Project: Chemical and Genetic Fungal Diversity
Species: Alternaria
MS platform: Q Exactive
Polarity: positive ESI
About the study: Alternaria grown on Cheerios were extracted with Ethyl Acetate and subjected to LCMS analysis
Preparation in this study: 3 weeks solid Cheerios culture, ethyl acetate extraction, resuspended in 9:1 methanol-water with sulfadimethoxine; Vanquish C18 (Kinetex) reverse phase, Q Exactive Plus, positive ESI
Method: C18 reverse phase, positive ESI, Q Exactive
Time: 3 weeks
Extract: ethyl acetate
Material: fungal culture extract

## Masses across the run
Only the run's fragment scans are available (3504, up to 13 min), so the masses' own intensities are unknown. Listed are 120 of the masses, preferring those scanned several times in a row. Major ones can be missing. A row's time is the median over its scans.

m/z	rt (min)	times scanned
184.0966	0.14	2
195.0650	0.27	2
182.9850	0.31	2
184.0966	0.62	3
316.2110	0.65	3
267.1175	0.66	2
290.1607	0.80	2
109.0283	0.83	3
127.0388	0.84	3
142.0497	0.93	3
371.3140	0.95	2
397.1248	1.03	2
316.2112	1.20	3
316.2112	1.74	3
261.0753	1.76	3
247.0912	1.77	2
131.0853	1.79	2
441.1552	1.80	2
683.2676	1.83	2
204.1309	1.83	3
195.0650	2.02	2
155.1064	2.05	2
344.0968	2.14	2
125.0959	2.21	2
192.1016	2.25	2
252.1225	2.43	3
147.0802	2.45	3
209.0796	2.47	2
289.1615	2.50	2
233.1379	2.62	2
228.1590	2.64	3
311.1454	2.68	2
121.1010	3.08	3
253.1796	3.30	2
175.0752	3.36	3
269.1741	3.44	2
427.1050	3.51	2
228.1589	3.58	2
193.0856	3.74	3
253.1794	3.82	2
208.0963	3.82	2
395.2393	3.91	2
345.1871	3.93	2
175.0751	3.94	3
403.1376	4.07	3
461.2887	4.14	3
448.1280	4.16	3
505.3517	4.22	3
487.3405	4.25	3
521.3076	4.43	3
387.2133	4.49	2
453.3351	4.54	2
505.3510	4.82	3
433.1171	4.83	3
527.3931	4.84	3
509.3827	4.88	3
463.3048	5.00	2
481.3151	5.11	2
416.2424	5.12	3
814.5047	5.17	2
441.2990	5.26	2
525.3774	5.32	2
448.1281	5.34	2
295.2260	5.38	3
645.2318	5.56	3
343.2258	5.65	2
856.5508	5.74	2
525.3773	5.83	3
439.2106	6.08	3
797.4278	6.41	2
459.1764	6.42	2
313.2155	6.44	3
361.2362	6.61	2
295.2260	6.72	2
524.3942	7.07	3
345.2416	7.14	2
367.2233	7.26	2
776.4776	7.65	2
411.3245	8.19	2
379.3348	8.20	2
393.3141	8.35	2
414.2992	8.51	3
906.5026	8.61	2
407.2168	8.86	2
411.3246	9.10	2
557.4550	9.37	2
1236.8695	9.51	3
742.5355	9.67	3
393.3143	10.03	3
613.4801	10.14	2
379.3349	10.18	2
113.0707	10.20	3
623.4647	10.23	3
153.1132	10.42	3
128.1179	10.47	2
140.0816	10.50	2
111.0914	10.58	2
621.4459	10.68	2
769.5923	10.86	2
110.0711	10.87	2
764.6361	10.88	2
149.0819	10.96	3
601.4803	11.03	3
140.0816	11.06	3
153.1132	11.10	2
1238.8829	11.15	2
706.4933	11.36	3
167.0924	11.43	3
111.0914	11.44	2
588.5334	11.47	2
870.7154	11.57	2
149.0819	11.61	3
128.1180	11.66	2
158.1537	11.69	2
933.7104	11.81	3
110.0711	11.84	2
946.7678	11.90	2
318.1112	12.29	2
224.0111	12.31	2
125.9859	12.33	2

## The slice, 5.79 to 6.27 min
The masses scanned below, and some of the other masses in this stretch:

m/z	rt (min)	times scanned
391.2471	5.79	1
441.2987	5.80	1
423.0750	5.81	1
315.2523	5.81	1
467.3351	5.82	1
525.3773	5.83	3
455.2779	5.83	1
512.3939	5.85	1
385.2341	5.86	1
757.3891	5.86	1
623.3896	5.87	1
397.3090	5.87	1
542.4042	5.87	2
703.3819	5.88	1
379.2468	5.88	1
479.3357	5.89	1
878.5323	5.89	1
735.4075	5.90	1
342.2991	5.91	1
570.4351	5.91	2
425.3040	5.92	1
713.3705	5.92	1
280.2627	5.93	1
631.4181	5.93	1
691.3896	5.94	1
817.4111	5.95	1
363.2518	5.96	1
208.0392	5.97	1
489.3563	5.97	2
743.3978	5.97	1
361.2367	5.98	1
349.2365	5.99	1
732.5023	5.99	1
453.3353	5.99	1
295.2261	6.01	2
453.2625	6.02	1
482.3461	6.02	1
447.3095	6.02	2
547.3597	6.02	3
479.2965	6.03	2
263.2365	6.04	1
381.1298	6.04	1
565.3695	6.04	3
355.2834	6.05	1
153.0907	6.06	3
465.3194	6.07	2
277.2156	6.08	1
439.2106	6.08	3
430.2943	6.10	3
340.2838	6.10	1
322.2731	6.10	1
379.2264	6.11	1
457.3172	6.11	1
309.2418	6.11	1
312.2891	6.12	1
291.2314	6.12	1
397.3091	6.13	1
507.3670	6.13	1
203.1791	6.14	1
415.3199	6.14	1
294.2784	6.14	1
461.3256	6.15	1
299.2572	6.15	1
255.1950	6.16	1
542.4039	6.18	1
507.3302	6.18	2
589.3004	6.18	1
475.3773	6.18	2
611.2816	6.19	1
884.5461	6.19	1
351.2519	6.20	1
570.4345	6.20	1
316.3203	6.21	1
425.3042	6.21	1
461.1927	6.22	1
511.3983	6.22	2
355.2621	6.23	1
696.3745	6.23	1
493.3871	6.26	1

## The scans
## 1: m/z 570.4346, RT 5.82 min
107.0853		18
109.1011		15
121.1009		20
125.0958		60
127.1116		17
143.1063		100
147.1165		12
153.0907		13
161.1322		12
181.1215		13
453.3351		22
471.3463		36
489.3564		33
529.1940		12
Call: C32H60NO7+; most likely C32H56O7 as [M+NH4]+. No structure assigned. Confidence 0.95. Likely class: Prenol lipids.
Peaks:
489.3564 C30H49O5+
471.3463 C30H47O4+
453.3351 C30H45O3+
181.1215 C11H17O2+
161.1322 C12H17+
153.0907 C9H13O2+
147.1165 C11H15+
143.1063 C8H15O2+
127.1116 C8H15O+
125.0958 C8H13O+
109.1011 C8H13+
107.0853 C8H11+

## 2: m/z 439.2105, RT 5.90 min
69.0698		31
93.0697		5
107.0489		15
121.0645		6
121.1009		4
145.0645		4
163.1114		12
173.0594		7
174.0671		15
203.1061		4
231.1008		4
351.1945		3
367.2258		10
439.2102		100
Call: Composition C26H31O6+; not identified further. Confidence 0.97.
Peaks:
439.2102 C26H31O6+ precursor
367.2258 C24H31O3+ (C2O3 lost)
351.1945 C23H27O3+ (C3H4O3 lost)
231.1008 C14H15O3+
203.1061 C13H15O2+
174.0671 C11H10O2+•
173.0594 C11H9O2+
163.1114 C11H15O+
145.0645 C10H9O+
121.0645 C8H9O+
107.0489 C7H7O+
93.0697 C7H9+
69.0698 C5H9+

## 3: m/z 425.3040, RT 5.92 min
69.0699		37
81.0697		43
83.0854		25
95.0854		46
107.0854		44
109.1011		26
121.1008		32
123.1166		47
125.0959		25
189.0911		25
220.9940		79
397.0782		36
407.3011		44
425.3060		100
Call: Composition C28H41O3+; not identified further. A better scan would help confirm this. Confidence 0.97.
Peaks:
425.3060 C28H41O3+ precursor
189.0911 C12H13O2+
125.0959 C8H13O+
123.1166 C9H15+
109.1011 C8H13+
107.0854 C8H11+
95.0854 C7H11+
83.0854 C6H11+
81.0697 C6H9+
69.0699 C5H9+

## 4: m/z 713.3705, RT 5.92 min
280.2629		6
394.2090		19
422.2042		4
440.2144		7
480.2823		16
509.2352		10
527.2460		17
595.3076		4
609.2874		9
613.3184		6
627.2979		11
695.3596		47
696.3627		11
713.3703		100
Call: C35H54N4NaO10+; most likely C35H54N4O10 as [M+Na]+. No structure assigned. Confidence 0.90. Likely class: Peptidomimetics. Another ion of the same compound would help confirm this.
Peaks:
713.3703 C35H54N4NaO10+ precursor
695.3596 C35H52N4NaO9+ (H2O lost)
627.2979 C30H44N4NaO9+ (C5H10O lost)
613.3184 C30H46N4NaO8+
609.2874 C30H42N4NaO8+
595.3076 C30H44N4NaO7+
527.2460 C25H36N4NaO7+
480.2823 C26H39N3NaO4+
440.2144 C22H31N3NaO5+
422.2042 C22H29N3NaO4+
394.2090 C21H29N3NaO3+
280.2629 C18H34NO+

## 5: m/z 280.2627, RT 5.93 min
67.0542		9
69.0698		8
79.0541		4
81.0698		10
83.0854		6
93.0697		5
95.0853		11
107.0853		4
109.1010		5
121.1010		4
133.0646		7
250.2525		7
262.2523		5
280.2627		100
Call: Composition C18H34NO+; not identified further. Confidence 0.99.
Peaks:
280.2627 C18H34NO+ precursor
262.2523 C18H32N+ (H2O lost)
250.2525 C17H32N+ (CH2O lost)
109.1010 C8H13+
107.0853 C8H11+
95.0853 C7H11+
93.0697 C7H9+
83.0854 C6H11+
81.0698 C6H9+
79.0541 C6H7+
69.0698 C5H9+
67.0542 C5H7+

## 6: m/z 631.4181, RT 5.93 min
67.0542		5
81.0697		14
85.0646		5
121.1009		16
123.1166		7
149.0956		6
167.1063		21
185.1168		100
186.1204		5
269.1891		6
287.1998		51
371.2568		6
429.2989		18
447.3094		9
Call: Best ion formula, uncertain: C37H59O8+. Confidence 0.59.
Peaks:
447.3094 C27H43O5+
429.2989 C27H41O4+
371.2568 C24H35O3+
287.1998 C19H27O2+
269.1891 C19H25O+
185.1168 C10H17O3+
167.1063 C10H15O2+
149.0956 C10H13O+
123.1166 C9H15+
85.0646 C5H9O+
81.0697 C6H9+
67.0542 C5H7+

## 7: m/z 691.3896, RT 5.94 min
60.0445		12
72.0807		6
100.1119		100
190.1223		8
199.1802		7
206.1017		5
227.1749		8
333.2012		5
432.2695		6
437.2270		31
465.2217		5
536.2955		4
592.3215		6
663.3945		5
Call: Appears at about the same time as scan 4, and together they fit one molecule, C35H54N4O10, as [M+Na]+ there and [M+H]+ here. So this ion is probably C35H55N4O10+.
Peaks:
663.3945 C34H55N4O9+ (CO lost)
592.3215 C30H46N3O9+ (C5H9NO lost)
536.2955 C27H42N3O8+
465.2217 C23H33N2O8+
437.2270 C22H33N2O7+
432.2695 C20H38N3O7+
333.2012 C15H29N2O6+
227.1749 C12H23N2O2+
206.1017 C8H16NO5+
199.1802 C11H23N2O+
190.1223 C12H16NO+
100.1119 C6H14N+
72.0807 C4H10N+
60.0445 C2H6NO+

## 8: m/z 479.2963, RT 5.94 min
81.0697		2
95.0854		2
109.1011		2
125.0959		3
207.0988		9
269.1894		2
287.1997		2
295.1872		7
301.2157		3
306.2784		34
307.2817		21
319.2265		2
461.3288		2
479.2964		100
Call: Fragments with one fitting formula: 125.0959 C8H13O+, 109.1011 C8H13+, 95.0854 C7H11+, 81.0697 C6H9+.

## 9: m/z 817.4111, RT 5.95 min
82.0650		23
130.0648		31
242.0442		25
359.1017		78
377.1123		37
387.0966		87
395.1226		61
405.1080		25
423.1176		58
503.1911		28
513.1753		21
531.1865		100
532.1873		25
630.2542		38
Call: Fragments with one fitting formula: 130.0648 C9H8N+, 82.0650 C5H8N+.

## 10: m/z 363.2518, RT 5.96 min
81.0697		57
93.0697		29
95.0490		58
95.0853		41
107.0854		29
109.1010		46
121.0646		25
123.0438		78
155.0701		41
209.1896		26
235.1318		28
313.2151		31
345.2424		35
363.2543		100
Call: Composition C22H35O4+; not identified further. Confidence 1.00. Likely class: Prenol lipids.
Peaks:
363.2543 C22H35O4+ precursor
345.2424 C22H33O3+ (H2O lost)
313.2151 C21H29O2+
235.1318 C14H19O3+
209.1896 C14H25O+
155.0701 C8H11O3+
123.0438 C7H7O2+
121.0646 C8H9O+
109.1010 C8H13+
107.0854 C8H11+
95.0853 C7H11+
95.0490 C6H7O+
93.0697 C7H9+
81.0697 C6H9+

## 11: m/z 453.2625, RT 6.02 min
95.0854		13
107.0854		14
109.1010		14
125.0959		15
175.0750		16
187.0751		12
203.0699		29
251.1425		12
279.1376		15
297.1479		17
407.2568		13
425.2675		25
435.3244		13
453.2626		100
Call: Best ion formula, uncertain: C28H37O5+. Confidence 0.78.
Peaks:
453.2626 C28H37O5+ precursor
425.2675 C27H37O4+ (CO lost)
407.2568 C27H35O3+ (CH2O2 lost)
297.1479 C19H21O3+
279.1376 C19H19O2+
251.1425 C18H19O+
203.0699 C12H11O3+
187.0751 C12H11O2+
175.0750 C11H11O2+
125.0959 C8H13O+
109.1010 C8H13+
107.0854 C8H11+
95.0854 C7H11+

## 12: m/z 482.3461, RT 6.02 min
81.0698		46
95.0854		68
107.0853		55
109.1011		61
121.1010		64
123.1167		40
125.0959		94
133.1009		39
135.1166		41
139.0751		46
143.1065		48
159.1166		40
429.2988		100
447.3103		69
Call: Best ion formula, uncertain: C27H48NO6+. Another ion of the same compound would help confirm this. Confidence 0.70.
Peaks:
447.3103 C27H43O5+ (H2O + NH3 lost)
429.2988 C27H41O4+ (2 H2O + NH3 lost)
159.1166 C12H15+
143.1065 C8H15O2+
139.0751 C8H11O2+
135.1166 C10H15+
133.1009 C10H13+
125.0959 C8H13O+
123.1167 C9H15+
109.1011 C8H13+
107.0853 C8H11+
95.0854 C7H11+
81.0698 C6H9+

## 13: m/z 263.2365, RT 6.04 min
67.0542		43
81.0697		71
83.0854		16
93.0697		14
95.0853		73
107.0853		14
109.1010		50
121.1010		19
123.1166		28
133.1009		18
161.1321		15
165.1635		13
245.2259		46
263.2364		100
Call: Composition C18H31O+; not identified further. Confidence 1.00. Likely class: Fatty Acyls.
Peaks:
263.2364 C18H31O+ precursor
245.2259 C18H29+ (H2O lost)
165.1635 C12H21+ (C6H10O lost)
161.1321 C12H17+
133.1009 C10H13+
123.1166 C9H15+
109.1010 C8H13+
107.0853 C8H11+
95.0853 C7H11+
93.0697 C7H9+
83.0854 C6H11+
81.0697 C6H9+
67.0542 C5H7+

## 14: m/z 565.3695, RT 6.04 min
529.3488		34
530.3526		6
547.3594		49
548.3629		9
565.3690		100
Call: C30H54NaO8+; most likely C30H54O8 as [M+Na]+. No structure assigned. Confidence 0.85.
Peaks:
565.3690 C30H54NaO8+ precursor
547.3594 C30H52NaO7+ (H2O lost)

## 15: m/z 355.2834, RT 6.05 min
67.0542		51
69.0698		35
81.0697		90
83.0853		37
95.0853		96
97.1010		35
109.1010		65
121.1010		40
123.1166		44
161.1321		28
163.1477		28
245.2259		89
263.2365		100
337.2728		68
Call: Composition C21H39O4+; not identified further. Confidence 1.00.
Peaks:
337.2728 C21H37O3+ (H2O lost)
263.2365 C18H31O+ (C3H8O3 lost)
245.2259 C18H29+
163.1477 C12H19+
161.1321 C12H17+
123.1166 C9H15+
109.1010 C8H13+
97.1010 C7H13+
95.0853 C7H11+
83.0853 C6H11+
81.0697 C6H9+
69.0698 C5H9+
67.0542 C5H7+

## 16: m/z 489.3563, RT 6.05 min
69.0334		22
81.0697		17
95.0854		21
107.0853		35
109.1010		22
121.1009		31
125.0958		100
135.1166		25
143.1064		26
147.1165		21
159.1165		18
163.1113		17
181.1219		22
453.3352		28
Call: Composition C30H49O5+; not identified further. Confidence 1.00. Likely class: Prenol lipids.
Peaks:
453.3352 C30H45O3+ (2 H2O lost)
181.1219 C11H17O2+
163.1113 C11H15O+
159.1165 C12H15+
147.1165 C11H15+
143.1064 C8H15O2+
135.1166 C10H15+
125.0958 C8H13O+
109.1010 C8H13+
107.0853 C8H11+
95.0854 C7H11+
81.0697 C6H9+
69.0334 C4H5O+

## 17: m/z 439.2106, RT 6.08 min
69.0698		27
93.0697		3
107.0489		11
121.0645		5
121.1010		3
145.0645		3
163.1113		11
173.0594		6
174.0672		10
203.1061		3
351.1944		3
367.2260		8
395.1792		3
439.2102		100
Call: C26H31O6+; most likely C26H30O6 as [M+H]+. No structure assigned. Confidence 0.92.
Peaks:
439.2102 C26H31O6+ precursor
367.2260 C24H31O3+ (C2O3 lost)
351.1944 C23H27O3+ (C3H4O3 lost)
203.1061 C13H15O2+
174.0672 C11H10O2+•
173.0594 C11H9O2+
163.1113 C11H15O+
145.0645 C10H9O+
121.0645 C8H9O+
107.0489 C7H7O+
93.0697 C7H9+
69.0698 C5H9+
Structure candidates for C26H30O6 [M+H]+, most likely first:
CCC(C)C=CC=CC=CC(=O)C=C(O)C1=C2CC3=C(COC(C)C3)C(=O)C2(C)OC1=O (in silico), p=0.10
none of these, p=0.90

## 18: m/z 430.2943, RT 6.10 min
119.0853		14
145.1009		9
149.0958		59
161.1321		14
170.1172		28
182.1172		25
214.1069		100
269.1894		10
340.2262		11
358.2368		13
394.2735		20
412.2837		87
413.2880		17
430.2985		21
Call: C26H39NO4, [M+H]+: CCC(C)c1c(O)c(C(=O)C2C3C(C)CC(C)CC3C=CC2C2(C)OC2C)c(O)n1C or an isomer (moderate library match).
Peaks:
430.2985 C26H40NO4+ precursor
412.2837 C26H38NO3+ (H2O lost)
394.2735 C26H36NO2+ (2 H2O lost)
358.2368 C22H32NO3+ (C4H8O lost)
340.2262 C22H30NO2+ (C4H10O2 lost)
214.1069 C10H16NO4+
182.1172 C10H16NO2+
170.1172 C9H16NO2+
161.1321 C12H17+
145.1009 C11H13+
119.0853 C9H11+

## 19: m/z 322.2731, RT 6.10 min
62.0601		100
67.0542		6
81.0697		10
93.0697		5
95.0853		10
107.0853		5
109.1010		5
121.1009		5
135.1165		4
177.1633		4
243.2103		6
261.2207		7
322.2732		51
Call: Composition C20H36NO2+; not identified further. Confidence 1.00. Likely class: Organonitrogen compounds.
Peaks:
322.2732 C20H36NO2+ precursor
261.2207 C18H29O+ (C2H7NO lost)
243.2103 C18H27+
177.1633 C13H21+
135.1165 C10H15+
109.1010 C8H13+
107.0853 C8H11+
95.0853 C7H11+
93.0697 C7H9+
81.0697 C6H9+
67.0542 C5H7+
62.0601 C2H8NO+

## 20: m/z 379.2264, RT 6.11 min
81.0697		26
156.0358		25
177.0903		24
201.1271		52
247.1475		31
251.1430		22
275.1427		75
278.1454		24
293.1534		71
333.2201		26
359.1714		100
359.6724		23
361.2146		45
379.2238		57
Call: Composition C25H31O3+; not identified further. Confidence 1.00.
Peaks:
379.2238 C25H31O3+ precursor
361.2146 C25H29O2+ (H2O lost)
333.2201 C24H29O+ (CH2O2 lost)
293.1534 C20H21O2+ (C5H10O lost)
275.1427 C20H19O+
251.1430 C18H19O+
247.1475 C19H19+
201.1271 C14H17O+
177.0903 C11H13O2+
81.0697 C6H9+

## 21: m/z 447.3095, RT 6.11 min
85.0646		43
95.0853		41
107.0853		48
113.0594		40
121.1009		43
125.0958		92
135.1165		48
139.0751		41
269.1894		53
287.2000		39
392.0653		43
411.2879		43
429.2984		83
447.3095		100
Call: Composition C27H43O5+; not identified further. Confidence 1.00.
Peaks:
447.3095 C27H43O5+ precursor
429.2984 C27H41O4+ (H2O lost)
411.2879 C27H39O3+ (2 H2O lost)
287.2000 C19H27O2+
269.1894 C19H25O+
139.0751 C8H11O2+
135.1165 C10H15+
125.0958 C8H13O+
113.0594 C6H9O2+
107.0853 C8H11+
95.0853 C7H11+
85.0646 C5H9O+

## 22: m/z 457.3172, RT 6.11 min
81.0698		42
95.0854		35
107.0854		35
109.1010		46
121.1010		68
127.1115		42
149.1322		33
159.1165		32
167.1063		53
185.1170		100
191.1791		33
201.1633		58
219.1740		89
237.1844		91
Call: Tentative formulas, best first: C24H46N2O4P+ 0.10. Fragments with one fitting formula: 159.1165 C12H15+, 149.1322 C11H17+, 127.1115 C8H15O+, 109.1010 C8H13+, 107.0854 C8H11+, 95.0854 C7H11+, 81.0698 C6H9+.

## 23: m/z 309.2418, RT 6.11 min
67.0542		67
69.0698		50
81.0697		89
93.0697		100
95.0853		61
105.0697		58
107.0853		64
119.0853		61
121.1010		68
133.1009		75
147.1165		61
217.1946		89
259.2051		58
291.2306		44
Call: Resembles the [M+H-H2O]+ spectrum of FA 18:1;O2 (m/z 297.2424); the precursor differs by +C. Ion formula C19H33O3+. Treat the relationship as a lead only.
Peaks:
291.2306 C19H31O2+ (H2O lost)
147.1165 C11H15+
133.1009 C10H13+
119.0853 C9H11+
107.0853 C8H11+
105.0697 C8H9+
95.0853 C7H11+
93.0697 C7H9+
81.0697 C6H9+
69.0698 C5H9+
67.0542 C5H7+

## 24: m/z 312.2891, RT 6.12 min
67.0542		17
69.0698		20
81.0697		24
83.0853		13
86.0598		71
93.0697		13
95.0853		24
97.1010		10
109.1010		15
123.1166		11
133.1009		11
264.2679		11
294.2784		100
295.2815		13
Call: Tentatively the lipid SPB 19:2;O2 (C19H37NO2, [M+H]+). Confidence 0.88.
Peaks:
294.2784 C19H36NO+ (H2O lost)
264.2679 C18H34N+ (CH4O2 lost)
133.1009 C10H13+
123.1166 C9H15+
109.1010 C8H13+
97.1010 C7H13+
95.0853 C7H11+
93.0697 C7H9+
86.0598 C4H8NO+
83.0853 C6H11+
81.0697 C6H9+
69.0698 C5H9+
67.0542 C5H7+

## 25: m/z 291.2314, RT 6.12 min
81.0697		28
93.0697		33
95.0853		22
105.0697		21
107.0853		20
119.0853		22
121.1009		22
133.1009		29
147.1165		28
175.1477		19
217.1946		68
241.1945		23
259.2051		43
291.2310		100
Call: Composition C19H31O2+; not identified further. Confidence 1.00.
Peaks:
291.2310 C19H31O2+ precursor
259.2051 C18H27O+ (CH4O lost)
241.1945 C18H25+
217.1946 C16H25+ (C3H6O2 lost)
175.1477 C13H19+
147.1165 C11H15+
133.1009 C10H13+
119.0853 C9H11+
107.0853 C8H11+
105.0697 C8H9+
95.0853 C7H11+
93.0697 C7H9+
81.0697 C6H9+

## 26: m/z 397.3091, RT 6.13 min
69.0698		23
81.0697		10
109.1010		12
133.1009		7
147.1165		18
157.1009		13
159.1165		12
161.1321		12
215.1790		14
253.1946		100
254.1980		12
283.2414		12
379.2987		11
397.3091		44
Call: Composition C27H41O2+; not identified further. Confidence 1.00.
Peaks:
397.3091 C27H41O2+ precursor
379.2987 C27H39O+ (H2O lost)
283.2414 C21H31+
253.1946 C19H25+
215.1790 C16H23+
161.1321 C12H17+
159.1165 C12H15+
157.1009 C12H13+
147.1165 C11H15+
133.1009 C10H13+
109.1010 C8H13+
81.0697 C6H9+
69.0698 C5H9+

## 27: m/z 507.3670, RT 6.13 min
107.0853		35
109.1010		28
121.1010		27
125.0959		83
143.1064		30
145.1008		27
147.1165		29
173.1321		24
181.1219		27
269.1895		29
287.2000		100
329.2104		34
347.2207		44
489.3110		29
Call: Composition C30H51O6+; not identified further. Confidence 1.00.
Peaks:
347.2207 C21H31O4+
287.2000 C19H27O2+
269.1895 C19H25O+
181.1219 C11H17O2+
173.1321 C13H17+
147.1165 C11H15+
145.1008 C11H13+
143.1064 C8H15O2+
125.0959 C8H13O+
109.1010 C8H13+
107.0853 C8H11+

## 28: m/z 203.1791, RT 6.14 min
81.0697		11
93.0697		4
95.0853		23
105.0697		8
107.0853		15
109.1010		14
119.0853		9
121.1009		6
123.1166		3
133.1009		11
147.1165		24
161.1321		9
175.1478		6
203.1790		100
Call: Composition C15H23+; not identified further. Confidence 1.00.
Peaks:
203.1790 C15H23+ precursor
175.1478 C13H19+ (C2H4 lost)
161.1321 C12H17+ (C3H6 lost)
147.1165 C11H15+ (C4H8 lost)
133.1009 C10H13+ (C5H10 lost)
123.1166 C9H15+ (C6H8 lost)
119.0853 C9H11+ (C6H12 lost)
109.1010 C8H13+ (C7H10 lost)
107.0853 C8H11+ (C7H12 lost)
105.0697 C8H9+ (C7H14 lost)
95.0853 C7H11+
93.0697 C7H9+
81.0697 C6H9+

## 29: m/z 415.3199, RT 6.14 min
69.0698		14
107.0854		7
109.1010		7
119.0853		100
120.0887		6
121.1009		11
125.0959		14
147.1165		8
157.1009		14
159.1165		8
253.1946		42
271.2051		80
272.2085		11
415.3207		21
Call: Formula C27H42O3, ion [M+H]+. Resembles diosgenin (CC1CCC2(OC1)OC1CC3C4CC=C5CC(O)CCC5(C)C4CCC3(C)C1C2C) but not peak for peak; possibly an isomer. (Lipids and lipid-like molecules / Prenol lipids).
Peaks:
415.3207 C27H43O3+ precursor
271.2051 C19H27O+
253.1946 C19H25+
159.1165 C12H15+
157.1009 C12H13+
147.1165 C11H15+
125.0959 C8H13O+
119.0853 C9H11+
109.1010 C8H13+
107.0854 C8H11+

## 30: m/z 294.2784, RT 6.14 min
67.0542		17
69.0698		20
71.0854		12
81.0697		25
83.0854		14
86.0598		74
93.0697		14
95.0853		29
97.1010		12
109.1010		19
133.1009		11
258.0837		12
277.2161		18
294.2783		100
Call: Comes out with scan 24, and the two masses fit one molecule, C19H37NO2, as [M+H]+ there and [M+H-H2O]+ here. That would make the ion C19H36NO+.
Peaks:
294.2783 C19H36NO+ precursor
133.1009 C10H13+
109.1010 C8H13+
97.1010 C7H13+
95.0853 C7H11+
93.0697 C7H9+
86.0598 C4H8NO+
83.0854 C6H11+
81.0697 C6H9+
71.0854 C5H11+
69.0698 C5H9+
67.0542 C5H7+

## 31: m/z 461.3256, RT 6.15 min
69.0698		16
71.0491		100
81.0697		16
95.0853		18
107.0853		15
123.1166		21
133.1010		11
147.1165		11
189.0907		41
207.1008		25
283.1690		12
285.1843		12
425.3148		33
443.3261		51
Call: Composition C28H45O5+; not identified further. Confidence 1.00. Likely class: Steroids and steroid derivatives.
Peaks:
285.1843 C19H25O2+
207.1008 C12H15O3+
189.0907 C12H13O2+
147.1165 C11H15+
133.1010 C10H13+
123.1166 C9H15+
107.0853 C8H11+
95.0853 C7H11+
81.0697 C6H9+
71.0491 C4H7O+
69.0698 C5H9+

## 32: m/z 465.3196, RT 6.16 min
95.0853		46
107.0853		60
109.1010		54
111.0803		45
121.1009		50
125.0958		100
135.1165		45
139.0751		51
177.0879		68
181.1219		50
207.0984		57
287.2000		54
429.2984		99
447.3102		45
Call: Composition C27H45O6+; not identified further. Confidence 0.99.
Peaks:
447.3102 C27H43O5+ (H2O lost)
429.2984 C27H41O4+ (2 H2O lost)
287.2000 C19H27O2+
181.1219 C11H17O2+
139.0751 C8H11O2+
135.1165 C10H15+
125.0958 C8H13O+
111.0803 C7H11O+
109.1010 C8H13+
107.0853 C8H11+
95.0853 C7H11+

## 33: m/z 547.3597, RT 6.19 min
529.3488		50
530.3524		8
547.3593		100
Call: C30H52NaO7+; most likely C30H52O7 as [M+Na]+. No structure assigned. Confidence 0.99. Likely class: Prenol lipids.
Peaks:
547.3593 C30H52NaO7+ precursor
529.3488 C30H50NaO6+ (H2O lost)

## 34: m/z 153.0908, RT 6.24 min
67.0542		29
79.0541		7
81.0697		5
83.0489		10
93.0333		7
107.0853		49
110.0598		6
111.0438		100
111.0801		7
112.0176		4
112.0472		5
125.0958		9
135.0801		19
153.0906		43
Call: Composition C9H13O2+; not identified further. Confidence 0.99.
Peaks:
153.0906 C9H13O2+ precursor
135.0801 C9H11O+ (H2O lost)
125.0958 C8H13O+ (CO lost)
111.0801 C7H11O+ (C2H2O lost)
111.0438 C6H7O2+ (C3H6 lost)
107.0853 C8H11+ (CH2O2 lost)
93.0333 C6H5O+ (C3H8O lost)
83.0489 C5H7O+ (C4H6O lost)
81.0697 C6H9+ (C3H4O2 lost)
79.0541 C6H7+ (C3H6O2 lost)
67.0542 C5H7+ (C4H6O2 lost)

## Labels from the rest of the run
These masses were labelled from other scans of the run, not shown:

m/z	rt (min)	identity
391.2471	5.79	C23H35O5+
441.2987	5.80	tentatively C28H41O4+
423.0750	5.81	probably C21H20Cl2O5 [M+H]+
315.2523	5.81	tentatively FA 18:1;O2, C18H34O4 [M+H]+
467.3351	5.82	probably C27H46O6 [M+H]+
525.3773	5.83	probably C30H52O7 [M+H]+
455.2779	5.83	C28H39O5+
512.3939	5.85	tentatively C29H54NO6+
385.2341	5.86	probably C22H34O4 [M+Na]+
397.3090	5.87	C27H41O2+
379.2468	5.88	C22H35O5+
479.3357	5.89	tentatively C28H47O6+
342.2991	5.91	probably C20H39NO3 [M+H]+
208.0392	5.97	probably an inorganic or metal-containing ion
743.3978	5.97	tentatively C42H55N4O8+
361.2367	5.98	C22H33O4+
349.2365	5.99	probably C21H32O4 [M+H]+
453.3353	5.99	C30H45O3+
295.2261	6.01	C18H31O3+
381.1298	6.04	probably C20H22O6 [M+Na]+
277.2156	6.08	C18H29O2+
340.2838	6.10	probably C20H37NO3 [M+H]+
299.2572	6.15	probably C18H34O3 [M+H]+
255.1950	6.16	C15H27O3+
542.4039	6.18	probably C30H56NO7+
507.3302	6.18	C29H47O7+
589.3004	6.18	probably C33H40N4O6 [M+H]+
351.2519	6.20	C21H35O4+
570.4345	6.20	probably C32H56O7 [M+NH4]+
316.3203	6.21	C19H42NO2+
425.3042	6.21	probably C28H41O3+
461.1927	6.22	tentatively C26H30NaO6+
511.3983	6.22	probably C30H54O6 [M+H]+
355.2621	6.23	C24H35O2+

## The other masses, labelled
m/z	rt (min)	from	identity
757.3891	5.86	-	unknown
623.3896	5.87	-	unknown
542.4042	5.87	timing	probably [M+NH4]+ of the molecule that gives 525.3773 (C30H52O7)
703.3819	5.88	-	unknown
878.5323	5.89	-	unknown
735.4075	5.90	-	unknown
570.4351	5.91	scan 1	probably C32H56O7 [M+NH4]+
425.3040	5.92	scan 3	probably C28H41O3+
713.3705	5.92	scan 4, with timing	probably [M+Na]+ of the molecule that gives 691.3896 (C35H54N4O10)
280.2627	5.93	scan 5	C18H34NO+
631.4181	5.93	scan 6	tentatively C37H59O8+
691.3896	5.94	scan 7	probably C35H54N4O10 [M+H]+
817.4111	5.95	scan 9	unknown
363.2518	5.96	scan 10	C22H35O4+
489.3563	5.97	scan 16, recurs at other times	C30H49O5+ (perhaps background, or a peak's tail)
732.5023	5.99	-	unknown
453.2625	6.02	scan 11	tentatively C28H37O5+
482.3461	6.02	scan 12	tentatively C27H48NO6+
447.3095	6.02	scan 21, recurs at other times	C27H43O5+ (perhaps background, or a peak's tail)
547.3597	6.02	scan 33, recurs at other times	probably C30H52O7 [M+Na]+ (perhaps background, or a peak's tail)
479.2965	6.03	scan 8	unknown
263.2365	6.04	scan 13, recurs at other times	C18H31O+ (perhaps background, or a peak's tail)
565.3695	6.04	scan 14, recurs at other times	probably C30H54O8 [M+Na]+ (perhaps background, or a peak's tail)
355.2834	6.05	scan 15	C21H39O4+
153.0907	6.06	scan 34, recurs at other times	C9H13O2+ (perhaps background, or a peak's tail)
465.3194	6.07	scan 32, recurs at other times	C27H45O6+ (perhaps background, or a peak's tail)
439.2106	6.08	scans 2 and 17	probably C26H30O6 [M+H]+
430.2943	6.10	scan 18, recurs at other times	tentatively CCC(C)c1c(O)c(C(=O)C2C3C(C)CC(C)CC3C=CC2C2(C)OC2C)c(O)n1C or an isomer, C26H39NO4 [M+H]+ (perhaps background, or a peak's tail)
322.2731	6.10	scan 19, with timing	probably [M+H-H2O]+ of the molecule that gives 340.2838 (C20H37NO3)
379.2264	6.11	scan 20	C25H31O3+
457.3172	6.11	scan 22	unknown
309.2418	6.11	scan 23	C19H33O3+
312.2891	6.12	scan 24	tentatively SPB 19:2;O2, C19H37NO2 [M+H]+
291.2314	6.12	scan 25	C19H31O2+
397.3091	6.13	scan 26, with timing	probably [M+H-H2O]+ of the molecule that gives 415.3199 (tentatively diosgenin or an isomer)
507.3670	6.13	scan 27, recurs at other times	C30H51O6+ (perhaps background, or a peak's tail)
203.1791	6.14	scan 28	C15H23+
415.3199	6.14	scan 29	tentatively diosgenin or an isomer, C27H42O3 [M+H]+
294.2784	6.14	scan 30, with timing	probably [M+H-H2O]+ of the molecule that gives 312.2891 (tentatively SPB 19:2;O2)
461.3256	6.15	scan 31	C28H45O5+
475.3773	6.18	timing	probably [M+H-2H2O]+ of the molecule that gives 511.3983 (C30H54O6)
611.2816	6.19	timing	probably [M+Na]+ of the molecule that gives 589.3004 (C33H40N4O6)
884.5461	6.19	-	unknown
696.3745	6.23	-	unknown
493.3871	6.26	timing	probably [M+H-H2O]+ of the molecule that gives 511.3983 (C30H54O6)

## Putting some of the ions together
- At 5.83 min, 2 masses probably come from one molecule, C30H52O7: 525.3773 [M+H]+ and 542.4042 [M+NH4]+.
- At 5.94 min, 2 masses probably come from one molecule, C35H54N4O10: 691.3896 [M+H]+ and 713.3705 [M+Na]+.
- At 6.10 min, 2 masses probably come from one molecule, C20H37NO3: 340.2838 [M+H]+ and 322.2731 [M+H-H2O]+.
- At 6.12 min, 2 masses probably come from one molecule, tentatively SPB 19:2;O2 (C19H37NO2): 312.2891 [M+H]+ and 294.2784 [M+H-H2O]+.
- At 6.14 min, 2 masses probably come from one molecule, tentatively diosgenin or an isomer (C27H42O3): 415.3199 [M+H]+ and 397.3091 [M+H-H2O]+.
- At 6.18 min, 2 masses probably come from one molecule, C33H40N4O6: 589.3004 [M+H]+ and 611.2816 [M+Na]+.
- At 6.22 min, 3 masses probably come from one molecule, C30H54O6: 511.3983 [M+H]+, 493.3871 [M+H-H2O]+ and 475.3773 [M+H-2H2O]+.